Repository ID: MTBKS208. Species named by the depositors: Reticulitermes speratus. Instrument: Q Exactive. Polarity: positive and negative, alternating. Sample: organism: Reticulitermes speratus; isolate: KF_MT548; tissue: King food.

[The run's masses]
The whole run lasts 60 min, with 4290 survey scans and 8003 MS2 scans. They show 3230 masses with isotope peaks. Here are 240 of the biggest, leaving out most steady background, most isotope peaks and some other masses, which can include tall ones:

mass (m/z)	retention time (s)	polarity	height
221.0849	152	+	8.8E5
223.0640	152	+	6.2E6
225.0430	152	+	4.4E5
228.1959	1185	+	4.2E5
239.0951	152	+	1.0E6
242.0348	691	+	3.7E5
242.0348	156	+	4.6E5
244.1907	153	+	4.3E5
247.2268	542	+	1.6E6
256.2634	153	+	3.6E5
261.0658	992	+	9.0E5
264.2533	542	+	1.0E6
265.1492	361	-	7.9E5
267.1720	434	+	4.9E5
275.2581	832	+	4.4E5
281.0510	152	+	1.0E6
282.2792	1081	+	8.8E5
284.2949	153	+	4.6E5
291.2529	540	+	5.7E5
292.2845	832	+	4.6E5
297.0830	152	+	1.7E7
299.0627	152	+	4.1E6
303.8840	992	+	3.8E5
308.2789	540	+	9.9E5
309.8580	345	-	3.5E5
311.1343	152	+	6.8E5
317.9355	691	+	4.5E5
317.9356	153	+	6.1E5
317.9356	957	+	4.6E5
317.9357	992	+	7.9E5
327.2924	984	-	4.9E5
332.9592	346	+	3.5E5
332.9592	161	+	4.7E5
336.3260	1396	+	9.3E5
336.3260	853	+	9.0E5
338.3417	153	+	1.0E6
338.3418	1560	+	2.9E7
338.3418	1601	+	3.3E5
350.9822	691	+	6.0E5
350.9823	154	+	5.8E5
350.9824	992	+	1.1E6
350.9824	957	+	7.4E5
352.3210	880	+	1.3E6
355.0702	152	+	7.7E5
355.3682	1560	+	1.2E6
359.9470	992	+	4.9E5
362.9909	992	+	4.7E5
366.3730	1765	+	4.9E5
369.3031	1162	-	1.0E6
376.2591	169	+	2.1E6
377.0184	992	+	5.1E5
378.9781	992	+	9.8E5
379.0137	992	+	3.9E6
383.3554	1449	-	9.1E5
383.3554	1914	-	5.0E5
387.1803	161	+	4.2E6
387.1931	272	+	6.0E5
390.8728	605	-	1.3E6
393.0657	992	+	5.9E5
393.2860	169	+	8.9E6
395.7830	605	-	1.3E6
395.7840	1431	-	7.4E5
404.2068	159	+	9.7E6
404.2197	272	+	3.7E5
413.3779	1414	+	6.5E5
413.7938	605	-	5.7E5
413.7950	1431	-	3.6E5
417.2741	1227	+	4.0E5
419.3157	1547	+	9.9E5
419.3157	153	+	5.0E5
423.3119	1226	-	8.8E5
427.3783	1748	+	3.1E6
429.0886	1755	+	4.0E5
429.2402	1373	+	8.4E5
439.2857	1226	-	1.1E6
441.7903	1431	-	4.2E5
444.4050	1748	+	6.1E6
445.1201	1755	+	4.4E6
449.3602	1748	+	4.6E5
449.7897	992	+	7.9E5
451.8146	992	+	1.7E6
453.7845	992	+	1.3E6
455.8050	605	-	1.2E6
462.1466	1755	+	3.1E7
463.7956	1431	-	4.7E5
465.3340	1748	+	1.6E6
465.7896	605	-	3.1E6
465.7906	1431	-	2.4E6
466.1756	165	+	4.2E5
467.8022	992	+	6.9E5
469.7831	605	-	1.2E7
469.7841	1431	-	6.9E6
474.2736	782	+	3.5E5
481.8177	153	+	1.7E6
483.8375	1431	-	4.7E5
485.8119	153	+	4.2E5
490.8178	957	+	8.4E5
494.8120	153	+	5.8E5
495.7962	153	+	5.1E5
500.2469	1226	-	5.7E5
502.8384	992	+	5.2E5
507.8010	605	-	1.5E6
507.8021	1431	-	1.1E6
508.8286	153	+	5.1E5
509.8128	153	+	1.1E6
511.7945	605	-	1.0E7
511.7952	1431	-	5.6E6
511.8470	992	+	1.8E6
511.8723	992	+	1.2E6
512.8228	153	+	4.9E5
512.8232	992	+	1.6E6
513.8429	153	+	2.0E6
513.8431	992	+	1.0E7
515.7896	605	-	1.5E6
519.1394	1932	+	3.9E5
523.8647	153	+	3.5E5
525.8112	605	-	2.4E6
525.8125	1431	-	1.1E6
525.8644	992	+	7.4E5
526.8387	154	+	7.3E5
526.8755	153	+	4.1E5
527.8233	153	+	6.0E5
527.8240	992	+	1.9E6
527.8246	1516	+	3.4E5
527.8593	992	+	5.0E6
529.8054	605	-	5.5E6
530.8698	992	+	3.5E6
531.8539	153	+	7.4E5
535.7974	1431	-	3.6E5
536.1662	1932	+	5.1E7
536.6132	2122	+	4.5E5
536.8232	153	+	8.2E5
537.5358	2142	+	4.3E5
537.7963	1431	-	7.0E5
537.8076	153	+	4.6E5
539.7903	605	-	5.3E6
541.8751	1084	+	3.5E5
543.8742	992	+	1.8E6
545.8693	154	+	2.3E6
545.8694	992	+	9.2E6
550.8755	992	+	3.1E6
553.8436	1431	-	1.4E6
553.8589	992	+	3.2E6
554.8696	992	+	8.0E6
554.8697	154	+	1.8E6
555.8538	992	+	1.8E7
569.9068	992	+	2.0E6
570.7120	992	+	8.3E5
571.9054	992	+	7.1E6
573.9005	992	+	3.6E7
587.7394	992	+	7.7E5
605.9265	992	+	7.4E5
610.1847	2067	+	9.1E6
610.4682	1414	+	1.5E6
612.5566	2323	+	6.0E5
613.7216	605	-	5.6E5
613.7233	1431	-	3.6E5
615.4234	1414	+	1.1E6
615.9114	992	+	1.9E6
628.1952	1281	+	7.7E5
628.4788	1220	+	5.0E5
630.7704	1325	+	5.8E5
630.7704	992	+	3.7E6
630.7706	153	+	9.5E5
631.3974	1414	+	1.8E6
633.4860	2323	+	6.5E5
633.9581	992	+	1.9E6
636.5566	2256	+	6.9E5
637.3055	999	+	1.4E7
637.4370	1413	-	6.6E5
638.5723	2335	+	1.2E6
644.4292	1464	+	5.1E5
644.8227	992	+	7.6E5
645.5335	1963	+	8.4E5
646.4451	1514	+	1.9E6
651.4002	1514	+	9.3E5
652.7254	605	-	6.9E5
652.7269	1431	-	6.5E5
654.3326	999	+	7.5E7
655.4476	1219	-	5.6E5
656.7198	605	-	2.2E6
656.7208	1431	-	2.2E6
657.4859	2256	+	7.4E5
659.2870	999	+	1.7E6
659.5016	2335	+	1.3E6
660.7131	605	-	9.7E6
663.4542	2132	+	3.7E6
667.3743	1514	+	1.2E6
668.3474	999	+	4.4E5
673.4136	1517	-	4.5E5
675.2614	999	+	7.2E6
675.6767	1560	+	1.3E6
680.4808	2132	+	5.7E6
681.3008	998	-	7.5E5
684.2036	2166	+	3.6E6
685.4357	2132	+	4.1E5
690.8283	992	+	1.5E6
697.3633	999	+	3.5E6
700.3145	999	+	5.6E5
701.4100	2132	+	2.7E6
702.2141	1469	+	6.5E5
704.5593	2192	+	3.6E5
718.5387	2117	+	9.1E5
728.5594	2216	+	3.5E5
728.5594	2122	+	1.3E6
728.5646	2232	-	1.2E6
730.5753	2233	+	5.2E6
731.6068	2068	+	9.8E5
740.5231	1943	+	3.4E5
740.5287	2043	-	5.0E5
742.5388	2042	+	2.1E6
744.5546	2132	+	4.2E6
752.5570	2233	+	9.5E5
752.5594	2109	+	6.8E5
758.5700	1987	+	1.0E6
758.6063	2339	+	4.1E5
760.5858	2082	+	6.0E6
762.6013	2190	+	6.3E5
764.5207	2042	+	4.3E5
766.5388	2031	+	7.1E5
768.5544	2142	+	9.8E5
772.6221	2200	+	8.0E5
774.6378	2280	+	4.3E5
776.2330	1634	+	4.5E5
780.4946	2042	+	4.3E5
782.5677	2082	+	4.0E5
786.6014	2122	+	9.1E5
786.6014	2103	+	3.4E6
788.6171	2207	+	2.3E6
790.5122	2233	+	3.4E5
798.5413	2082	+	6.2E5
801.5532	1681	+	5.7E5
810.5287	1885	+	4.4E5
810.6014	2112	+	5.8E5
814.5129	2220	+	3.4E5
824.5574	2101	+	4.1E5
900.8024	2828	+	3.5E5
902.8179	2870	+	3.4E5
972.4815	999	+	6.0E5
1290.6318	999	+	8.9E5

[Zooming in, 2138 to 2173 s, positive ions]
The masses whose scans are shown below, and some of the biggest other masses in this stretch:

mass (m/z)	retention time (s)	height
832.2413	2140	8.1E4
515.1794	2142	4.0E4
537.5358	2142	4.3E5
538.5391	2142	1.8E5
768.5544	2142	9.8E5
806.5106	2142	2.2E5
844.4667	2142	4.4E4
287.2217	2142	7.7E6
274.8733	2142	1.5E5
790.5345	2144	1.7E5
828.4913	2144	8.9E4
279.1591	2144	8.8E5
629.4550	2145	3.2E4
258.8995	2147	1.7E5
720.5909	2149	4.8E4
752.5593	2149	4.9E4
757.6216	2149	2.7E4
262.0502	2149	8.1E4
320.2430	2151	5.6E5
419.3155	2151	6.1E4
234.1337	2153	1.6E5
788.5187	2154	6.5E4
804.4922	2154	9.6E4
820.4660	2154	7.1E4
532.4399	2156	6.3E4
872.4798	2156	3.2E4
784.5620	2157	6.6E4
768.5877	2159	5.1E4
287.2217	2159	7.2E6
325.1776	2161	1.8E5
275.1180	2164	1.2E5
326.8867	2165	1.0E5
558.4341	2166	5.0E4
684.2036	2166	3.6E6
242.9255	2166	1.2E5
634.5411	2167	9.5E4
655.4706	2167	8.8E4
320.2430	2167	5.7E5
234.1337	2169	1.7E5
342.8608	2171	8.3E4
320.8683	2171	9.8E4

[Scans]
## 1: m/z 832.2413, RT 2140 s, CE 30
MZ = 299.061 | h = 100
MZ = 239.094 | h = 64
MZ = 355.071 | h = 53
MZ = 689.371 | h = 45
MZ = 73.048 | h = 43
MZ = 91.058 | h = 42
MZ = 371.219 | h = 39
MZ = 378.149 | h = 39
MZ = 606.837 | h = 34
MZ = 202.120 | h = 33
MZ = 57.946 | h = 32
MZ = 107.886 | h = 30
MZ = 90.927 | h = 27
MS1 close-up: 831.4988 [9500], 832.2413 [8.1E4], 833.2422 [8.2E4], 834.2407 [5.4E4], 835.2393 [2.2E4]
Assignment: Reads as siloxane background ion. A better scan would help confirm this.

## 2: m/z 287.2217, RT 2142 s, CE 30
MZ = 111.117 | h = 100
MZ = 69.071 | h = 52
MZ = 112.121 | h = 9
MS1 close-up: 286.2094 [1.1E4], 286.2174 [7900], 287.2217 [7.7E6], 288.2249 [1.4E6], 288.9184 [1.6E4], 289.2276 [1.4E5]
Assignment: Best structure, with high confidence: 2,2,4-Trimethyl-1,3-pentadienol diisobutyrate, CC(C)C(=O)OCC(C)(C)C(OC(=O)C(C)C)C(C)C (C16H30O4, [M+H]+). Class: Carboxylic acids and derivatives.
Ranked candidates for C16H30O4 [M+H]+:
  2,2,4-Trimethyl-1,3-pentadienol diisobutyrate, CC(C)C(=O)OCC(C)(C)C(OC(=O)C(C)C)C(C)C (93%)
  something else (7%)

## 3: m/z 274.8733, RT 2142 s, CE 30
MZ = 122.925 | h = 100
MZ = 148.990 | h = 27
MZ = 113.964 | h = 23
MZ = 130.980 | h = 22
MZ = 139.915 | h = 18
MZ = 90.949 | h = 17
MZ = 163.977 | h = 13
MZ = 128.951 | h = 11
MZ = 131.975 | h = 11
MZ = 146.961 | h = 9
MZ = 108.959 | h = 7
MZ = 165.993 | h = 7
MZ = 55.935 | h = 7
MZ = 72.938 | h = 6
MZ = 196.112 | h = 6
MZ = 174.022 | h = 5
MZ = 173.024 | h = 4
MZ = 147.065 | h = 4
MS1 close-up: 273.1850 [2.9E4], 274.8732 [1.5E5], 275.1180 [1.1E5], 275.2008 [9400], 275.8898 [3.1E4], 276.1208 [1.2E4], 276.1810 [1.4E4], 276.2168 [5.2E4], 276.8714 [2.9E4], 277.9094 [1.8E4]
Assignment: Reads as inorganic or metal-containing ion.

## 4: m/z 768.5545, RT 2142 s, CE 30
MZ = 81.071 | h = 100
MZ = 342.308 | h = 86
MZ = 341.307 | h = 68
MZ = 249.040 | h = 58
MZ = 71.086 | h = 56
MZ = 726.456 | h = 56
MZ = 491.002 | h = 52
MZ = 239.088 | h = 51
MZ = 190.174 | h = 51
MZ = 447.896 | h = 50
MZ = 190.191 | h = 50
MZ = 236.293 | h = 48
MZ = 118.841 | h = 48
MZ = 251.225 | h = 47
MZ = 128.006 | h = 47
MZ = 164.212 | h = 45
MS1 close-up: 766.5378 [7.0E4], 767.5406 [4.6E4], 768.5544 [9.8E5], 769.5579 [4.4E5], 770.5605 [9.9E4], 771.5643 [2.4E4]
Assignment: Best ion formula, uncertain: C43H79NO8P+. Some main peaks are unassigned, so the spectrum may be mixed.

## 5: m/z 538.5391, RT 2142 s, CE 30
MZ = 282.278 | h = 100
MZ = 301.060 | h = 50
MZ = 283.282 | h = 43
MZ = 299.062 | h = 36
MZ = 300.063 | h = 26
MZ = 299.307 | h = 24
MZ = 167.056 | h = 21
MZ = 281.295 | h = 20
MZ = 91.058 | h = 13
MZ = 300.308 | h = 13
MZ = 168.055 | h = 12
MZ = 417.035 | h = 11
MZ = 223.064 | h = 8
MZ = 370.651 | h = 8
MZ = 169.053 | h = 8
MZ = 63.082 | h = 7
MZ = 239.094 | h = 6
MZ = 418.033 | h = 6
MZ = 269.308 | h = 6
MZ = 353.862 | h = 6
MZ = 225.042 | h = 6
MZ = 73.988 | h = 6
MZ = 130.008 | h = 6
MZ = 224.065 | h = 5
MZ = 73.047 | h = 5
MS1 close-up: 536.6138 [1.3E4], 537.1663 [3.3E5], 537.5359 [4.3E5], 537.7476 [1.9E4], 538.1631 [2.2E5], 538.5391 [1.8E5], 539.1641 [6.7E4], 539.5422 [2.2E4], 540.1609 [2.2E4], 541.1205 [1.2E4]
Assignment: The ion is C34H69N2O2+. What was isolated is the M+1 isotope of that ion. The spectrum may be mixed.

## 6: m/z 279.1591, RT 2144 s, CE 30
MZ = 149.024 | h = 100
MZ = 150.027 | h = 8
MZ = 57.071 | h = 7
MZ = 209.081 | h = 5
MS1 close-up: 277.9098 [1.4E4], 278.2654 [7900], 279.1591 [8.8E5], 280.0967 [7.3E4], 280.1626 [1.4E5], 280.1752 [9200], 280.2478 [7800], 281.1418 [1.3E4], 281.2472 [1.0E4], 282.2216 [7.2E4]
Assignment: [M+H]+ of C16H22O4; a weak lead is Dibutyl phthalate, CCCCOC(=O)c1ccccc1C(=O)OCCCC or something close to it. Class: Benzene and substituted derivatives.

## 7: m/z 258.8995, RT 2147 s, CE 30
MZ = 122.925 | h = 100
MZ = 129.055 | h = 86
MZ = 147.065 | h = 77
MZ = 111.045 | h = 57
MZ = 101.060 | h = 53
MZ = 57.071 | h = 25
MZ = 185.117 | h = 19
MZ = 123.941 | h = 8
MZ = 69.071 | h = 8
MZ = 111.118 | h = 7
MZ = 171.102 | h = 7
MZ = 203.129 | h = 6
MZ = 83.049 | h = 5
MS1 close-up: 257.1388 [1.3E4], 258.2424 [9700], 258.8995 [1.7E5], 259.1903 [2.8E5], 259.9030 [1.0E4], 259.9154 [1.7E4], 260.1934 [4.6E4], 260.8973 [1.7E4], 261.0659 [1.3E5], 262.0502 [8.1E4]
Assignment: Unknown. The spectrum may be mixed.

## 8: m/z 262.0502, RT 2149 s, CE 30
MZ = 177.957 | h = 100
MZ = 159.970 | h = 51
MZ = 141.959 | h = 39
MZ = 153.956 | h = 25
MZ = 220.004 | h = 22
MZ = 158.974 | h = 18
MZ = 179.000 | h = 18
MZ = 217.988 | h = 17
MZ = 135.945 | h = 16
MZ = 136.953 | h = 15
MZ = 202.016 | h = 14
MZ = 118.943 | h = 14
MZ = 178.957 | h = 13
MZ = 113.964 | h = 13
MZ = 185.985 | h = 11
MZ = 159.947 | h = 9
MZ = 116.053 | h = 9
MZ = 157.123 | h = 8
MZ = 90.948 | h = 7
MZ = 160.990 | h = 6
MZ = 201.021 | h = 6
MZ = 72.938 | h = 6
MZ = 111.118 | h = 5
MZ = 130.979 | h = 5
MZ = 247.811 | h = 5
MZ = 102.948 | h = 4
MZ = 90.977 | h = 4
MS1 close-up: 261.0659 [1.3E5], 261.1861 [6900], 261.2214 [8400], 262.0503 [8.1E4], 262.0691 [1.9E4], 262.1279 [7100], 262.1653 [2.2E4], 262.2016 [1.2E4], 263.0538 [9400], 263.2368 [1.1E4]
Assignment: Reads as inorganic or metal-containing ion.

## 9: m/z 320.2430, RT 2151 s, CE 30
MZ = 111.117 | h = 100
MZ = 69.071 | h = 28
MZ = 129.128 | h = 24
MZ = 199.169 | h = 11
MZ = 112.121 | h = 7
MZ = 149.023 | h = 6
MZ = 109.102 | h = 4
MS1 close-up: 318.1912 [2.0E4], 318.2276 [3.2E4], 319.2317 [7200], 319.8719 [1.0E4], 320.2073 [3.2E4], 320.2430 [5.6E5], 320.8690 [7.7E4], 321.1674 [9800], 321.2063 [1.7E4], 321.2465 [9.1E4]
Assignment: Ion C16H34NO5+, likely [M+NH4]+ of C16H30O5; structure open.

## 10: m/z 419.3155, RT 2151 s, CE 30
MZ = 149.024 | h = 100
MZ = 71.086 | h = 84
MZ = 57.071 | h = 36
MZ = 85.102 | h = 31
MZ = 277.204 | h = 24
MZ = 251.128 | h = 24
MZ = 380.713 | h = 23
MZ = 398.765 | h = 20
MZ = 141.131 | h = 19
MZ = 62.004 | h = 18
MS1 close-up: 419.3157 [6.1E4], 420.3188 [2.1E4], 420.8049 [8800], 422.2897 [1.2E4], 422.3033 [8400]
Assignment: Ion C26H43O4+, likely [M+H]+ of C26H42O4; structure open. Class: Benzene and substituted derivatives.

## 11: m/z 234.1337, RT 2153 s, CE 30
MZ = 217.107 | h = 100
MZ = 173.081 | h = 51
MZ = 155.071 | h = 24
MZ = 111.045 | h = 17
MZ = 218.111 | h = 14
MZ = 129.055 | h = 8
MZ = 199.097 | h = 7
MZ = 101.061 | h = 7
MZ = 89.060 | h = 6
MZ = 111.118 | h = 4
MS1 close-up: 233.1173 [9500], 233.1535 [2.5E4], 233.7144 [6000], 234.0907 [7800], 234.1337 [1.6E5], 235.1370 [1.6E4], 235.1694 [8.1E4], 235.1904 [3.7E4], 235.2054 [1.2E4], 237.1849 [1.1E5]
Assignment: The ion is C10H20NO5+.

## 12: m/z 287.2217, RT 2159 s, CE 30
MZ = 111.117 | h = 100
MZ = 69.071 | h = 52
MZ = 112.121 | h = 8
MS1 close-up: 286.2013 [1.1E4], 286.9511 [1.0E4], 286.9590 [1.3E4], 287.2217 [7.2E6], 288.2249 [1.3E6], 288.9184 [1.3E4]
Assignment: Best structure, with high confidence: 2,2,4-Trimethyl-1,3-pentadienol diisobutyrate, CC(C)C(=O)OCC(C)(C)C(OC(=O)C(C)C)C(C)C (C16H30O4, [M+H]+). Class: Carboxylic acids and derivatives.
Ranked candidates for C16H30O4 [M+H]+:
  2,2,4-Trimethyl-1,3-pentadienol diisobutyrate, CC(C)C(=O)OCC(C)(C)C(OC(=O)C(C)C)C(C)C (93%)
  something else (7%)

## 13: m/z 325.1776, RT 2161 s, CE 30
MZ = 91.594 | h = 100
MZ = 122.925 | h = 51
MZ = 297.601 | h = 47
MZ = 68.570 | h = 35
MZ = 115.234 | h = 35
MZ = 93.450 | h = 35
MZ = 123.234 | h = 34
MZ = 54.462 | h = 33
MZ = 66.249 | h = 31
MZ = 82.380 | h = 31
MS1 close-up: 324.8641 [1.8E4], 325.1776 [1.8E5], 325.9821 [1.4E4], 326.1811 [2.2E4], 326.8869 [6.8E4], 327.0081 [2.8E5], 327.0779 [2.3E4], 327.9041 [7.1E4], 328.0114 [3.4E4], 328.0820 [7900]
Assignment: The ion is C16H30KO4+. This ion alone may not settle the call. Some main peaks are unassigned, so the spectrum may be mixed.

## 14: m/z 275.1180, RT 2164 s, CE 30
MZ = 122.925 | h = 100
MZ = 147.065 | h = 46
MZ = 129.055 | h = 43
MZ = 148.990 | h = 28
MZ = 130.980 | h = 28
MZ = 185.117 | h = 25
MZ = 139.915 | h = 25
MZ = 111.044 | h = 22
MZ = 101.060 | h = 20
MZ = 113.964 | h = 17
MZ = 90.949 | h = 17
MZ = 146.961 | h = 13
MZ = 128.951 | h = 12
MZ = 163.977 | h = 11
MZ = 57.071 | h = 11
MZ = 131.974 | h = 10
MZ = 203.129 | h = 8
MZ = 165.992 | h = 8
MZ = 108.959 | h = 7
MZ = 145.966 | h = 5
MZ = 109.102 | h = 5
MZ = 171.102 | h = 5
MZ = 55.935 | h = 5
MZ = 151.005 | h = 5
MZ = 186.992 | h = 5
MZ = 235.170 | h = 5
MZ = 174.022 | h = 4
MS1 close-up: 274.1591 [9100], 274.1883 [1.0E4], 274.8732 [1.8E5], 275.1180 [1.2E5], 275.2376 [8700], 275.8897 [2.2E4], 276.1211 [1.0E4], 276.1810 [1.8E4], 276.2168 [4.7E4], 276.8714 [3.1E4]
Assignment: Likely iron adduct ion: FeC12H24N2Na+. The spectrum may be mixed.

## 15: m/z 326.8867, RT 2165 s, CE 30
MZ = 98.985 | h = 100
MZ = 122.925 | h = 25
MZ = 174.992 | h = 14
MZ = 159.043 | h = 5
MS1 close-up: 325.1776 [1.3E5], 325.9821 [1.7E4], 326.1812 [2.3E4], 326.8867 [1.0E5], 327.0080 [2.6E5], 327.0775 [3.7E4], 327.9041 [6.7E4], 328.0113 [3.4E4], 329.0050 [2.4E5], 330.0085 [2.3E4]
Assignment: Reads as inorganic or metal-containing ion. The spectrum may be mixed.

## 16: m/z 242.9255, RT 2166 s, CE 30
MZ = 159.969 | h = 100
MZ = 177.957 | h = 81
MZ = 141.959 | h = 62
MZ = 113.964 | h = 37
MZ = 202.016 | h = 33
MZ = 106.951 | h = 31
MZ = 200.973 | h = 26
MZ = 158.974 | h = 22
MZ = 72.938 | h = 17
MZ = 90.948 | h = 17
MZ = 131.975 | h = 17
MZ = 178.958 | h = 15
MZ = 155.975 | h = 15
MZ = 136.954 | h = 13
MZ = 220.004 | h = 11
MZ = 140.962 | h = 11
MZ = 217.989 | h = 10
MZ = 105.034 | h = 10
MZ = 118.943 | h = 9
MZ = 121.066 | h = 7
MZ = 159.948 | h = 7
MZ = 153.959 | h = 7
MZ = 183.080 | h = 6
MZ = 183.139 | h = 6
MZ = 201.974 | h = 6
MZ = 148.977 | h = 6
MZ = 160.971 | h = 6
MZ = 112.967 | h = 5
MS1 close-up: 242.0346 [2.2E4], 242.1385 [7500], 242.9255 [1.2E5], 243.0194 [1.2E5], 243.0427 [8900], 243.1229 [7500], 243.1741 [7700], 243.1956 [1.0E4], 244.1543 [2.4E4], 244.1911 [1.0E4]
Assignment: Reads as inorganic or metal-containing ion. The spectrum may be mixed.

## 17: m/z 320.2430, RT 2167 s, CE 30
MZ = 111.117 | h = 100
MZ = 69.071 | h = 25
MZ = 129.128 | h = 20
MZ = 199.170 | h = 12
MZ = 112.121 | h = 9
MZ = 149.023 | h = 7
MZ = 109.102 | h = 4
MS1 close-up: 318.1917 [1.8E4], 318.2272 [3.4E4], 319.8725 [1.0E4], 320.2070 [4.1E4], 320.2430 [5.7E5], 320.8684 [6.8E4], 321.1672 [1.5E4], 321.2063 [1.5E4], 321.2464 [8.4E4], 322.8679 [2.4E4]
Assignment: Ion C16H34NO5+, likely [M+NH4]+ of C16H30O5; structure open.

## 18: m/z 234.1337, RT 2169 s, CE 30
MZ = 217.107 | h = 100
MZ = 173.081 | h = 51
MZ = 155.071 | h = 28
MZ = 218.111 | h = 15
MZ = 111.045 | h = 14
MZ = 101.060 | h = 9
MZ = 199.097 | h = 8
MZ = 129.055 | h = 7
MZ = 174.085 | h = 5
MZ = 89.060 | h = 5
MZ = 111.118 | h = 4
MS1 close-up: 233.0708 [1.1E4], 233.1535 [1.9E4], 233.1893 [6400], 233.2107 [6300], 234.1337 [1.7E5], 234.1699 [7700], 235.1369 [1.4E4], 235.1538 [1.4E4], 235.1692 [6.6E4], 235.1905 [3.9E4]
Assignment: The ion is C10H20NO5+.

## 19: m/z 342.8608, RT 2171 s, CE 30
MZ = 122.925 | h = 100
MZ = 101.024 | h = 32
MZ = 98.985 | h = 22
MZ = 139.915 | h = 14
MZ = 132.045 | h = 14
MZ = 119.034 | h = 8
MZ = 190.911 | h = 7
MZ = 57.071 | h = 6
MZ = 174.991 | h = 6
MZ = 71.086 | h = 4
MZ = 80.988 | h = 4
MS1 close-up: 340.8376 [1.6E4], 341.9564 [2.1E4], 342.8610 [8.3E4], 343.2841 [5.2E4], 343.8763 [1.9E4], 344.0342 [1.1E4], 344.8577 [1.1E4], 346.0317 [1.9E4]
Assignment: Unassigned.

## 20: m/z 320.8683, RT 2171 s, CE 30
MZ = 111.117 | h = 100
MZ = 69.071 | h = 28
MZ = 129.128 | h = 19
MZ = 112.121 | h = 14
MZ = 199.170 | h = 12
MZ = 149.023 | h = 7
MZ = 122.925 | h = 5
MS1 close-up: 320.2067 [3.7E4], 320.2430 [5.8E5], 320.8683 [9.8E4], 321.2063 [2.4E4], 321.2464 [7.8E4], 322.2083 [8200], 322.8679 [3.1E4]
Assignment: No confident match or formula. The spectrum may be mixed.

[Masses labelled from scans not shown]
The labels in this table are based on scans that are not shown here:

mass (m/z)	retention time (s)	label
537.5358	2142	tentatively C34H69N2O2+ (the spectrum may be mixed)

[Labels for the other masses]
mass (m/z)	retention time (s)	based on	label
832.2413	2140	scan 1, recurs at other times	probably a siloxane background ion (perhaps background, or a peak's tail)
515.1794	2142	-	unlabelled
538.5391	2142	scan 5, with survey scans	probably an isotope peak of 537.5358
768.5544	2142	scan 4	tentatively C43H79NO8P+ (the spectrum may be mixed), which with 790.5345 and 806.5106 fits [M+H]+ of C43H78NO8P
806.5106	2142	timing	probably [M+K]+ of the molecule that gives 768.5544 (tentatively C43H78NO8P)
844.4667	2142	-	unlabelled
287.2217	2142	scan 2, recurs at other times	2,2,4-Trimethyl-1,3-pentadienol diisobutyrate, C16H30O4 [M+H]+, usually a lab contaminant (perhaps background, or a peak's tail)
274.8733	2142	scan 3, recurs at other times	probably an inorganic or metal-containing ion (perhaps background, or a peak's tail)
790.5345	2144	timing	probably [M+Na]+ of the molecule that gives 768.5544 (tentatively C43H78NO8P)
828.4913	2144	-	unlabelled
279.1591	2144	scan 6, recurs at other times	tentatively Dibutyl phthalate or an isomer, C16H22O4 [M+H]+, usually a lab contaminant (perhaps background, or a peak's tail)
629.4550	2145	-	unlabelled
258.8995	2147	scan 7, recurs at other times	unlabelled (perhaps background, or a peak's tail)
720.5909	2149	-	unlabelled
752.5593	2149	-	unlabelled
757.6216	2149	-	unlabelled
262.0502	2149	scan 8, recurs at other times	probably an inorganic or metal-containing ion (perhaps background, or a peak's tail)
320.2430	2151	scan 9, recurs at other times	probably C16H30O5 [M+NH4]+ (perhaps background, or a peak's tail)
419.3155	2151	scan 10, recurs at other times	probably C26H42O4 [M+H]+ (perhaps background, or a peak's tail)
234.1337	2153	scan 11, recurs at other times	C10H20NO5+ (perhaps background, or a peak's tail)
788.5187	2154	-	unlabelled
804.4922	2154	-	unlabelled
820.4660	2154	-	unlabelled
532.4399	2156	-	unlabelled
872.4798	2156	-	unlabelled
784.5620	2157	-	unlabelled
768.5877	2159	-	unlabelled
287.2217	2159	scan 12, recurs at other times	2,2,4-Trimethyl-1,3-pentadienol diisobutyrate, C16H30O4 [M+H]+, usually a lab contaminant (perhaps background, or a peak's tail)
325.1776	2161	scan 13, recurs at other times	probably C16H30KO4+ (the spectrum may be mixed) (perhaps background, or a peak's tail)
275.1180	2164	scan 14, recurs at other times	probably an iron adduct ion (perhaps background, or a peak's tail)
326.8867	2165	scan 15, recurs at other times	probably an inorganic or metal-containing ion (perhaps background, or a peak's tail)
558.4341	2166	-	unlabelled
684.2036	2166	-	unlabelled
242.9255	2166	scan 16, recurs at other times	probably an inorganic or metal-containing ion (perhaps background, or a peak's tail)
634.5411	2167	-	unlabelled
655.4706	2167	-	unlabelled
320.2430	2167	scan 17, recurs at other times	probably C16H30O5 [M+NH4]+ (perhaps background, or a peak's tail)
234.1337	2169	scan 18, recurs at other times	C10H20NO5+ (perhaps background, or a peak's tail)
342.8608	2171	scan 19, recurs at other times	unlabelled (perhaps background, or a peak's tail)
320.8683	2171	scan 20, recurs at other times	unlabelled (perhaps background, or a peak's tail)

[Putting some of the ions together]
- At 2142 s, 3 masses probably come from one molecule, C43H78NO8P: 768.5544 [M+H]+, 790.5345 [M+Na]+ and 806.5106 [M+K]+.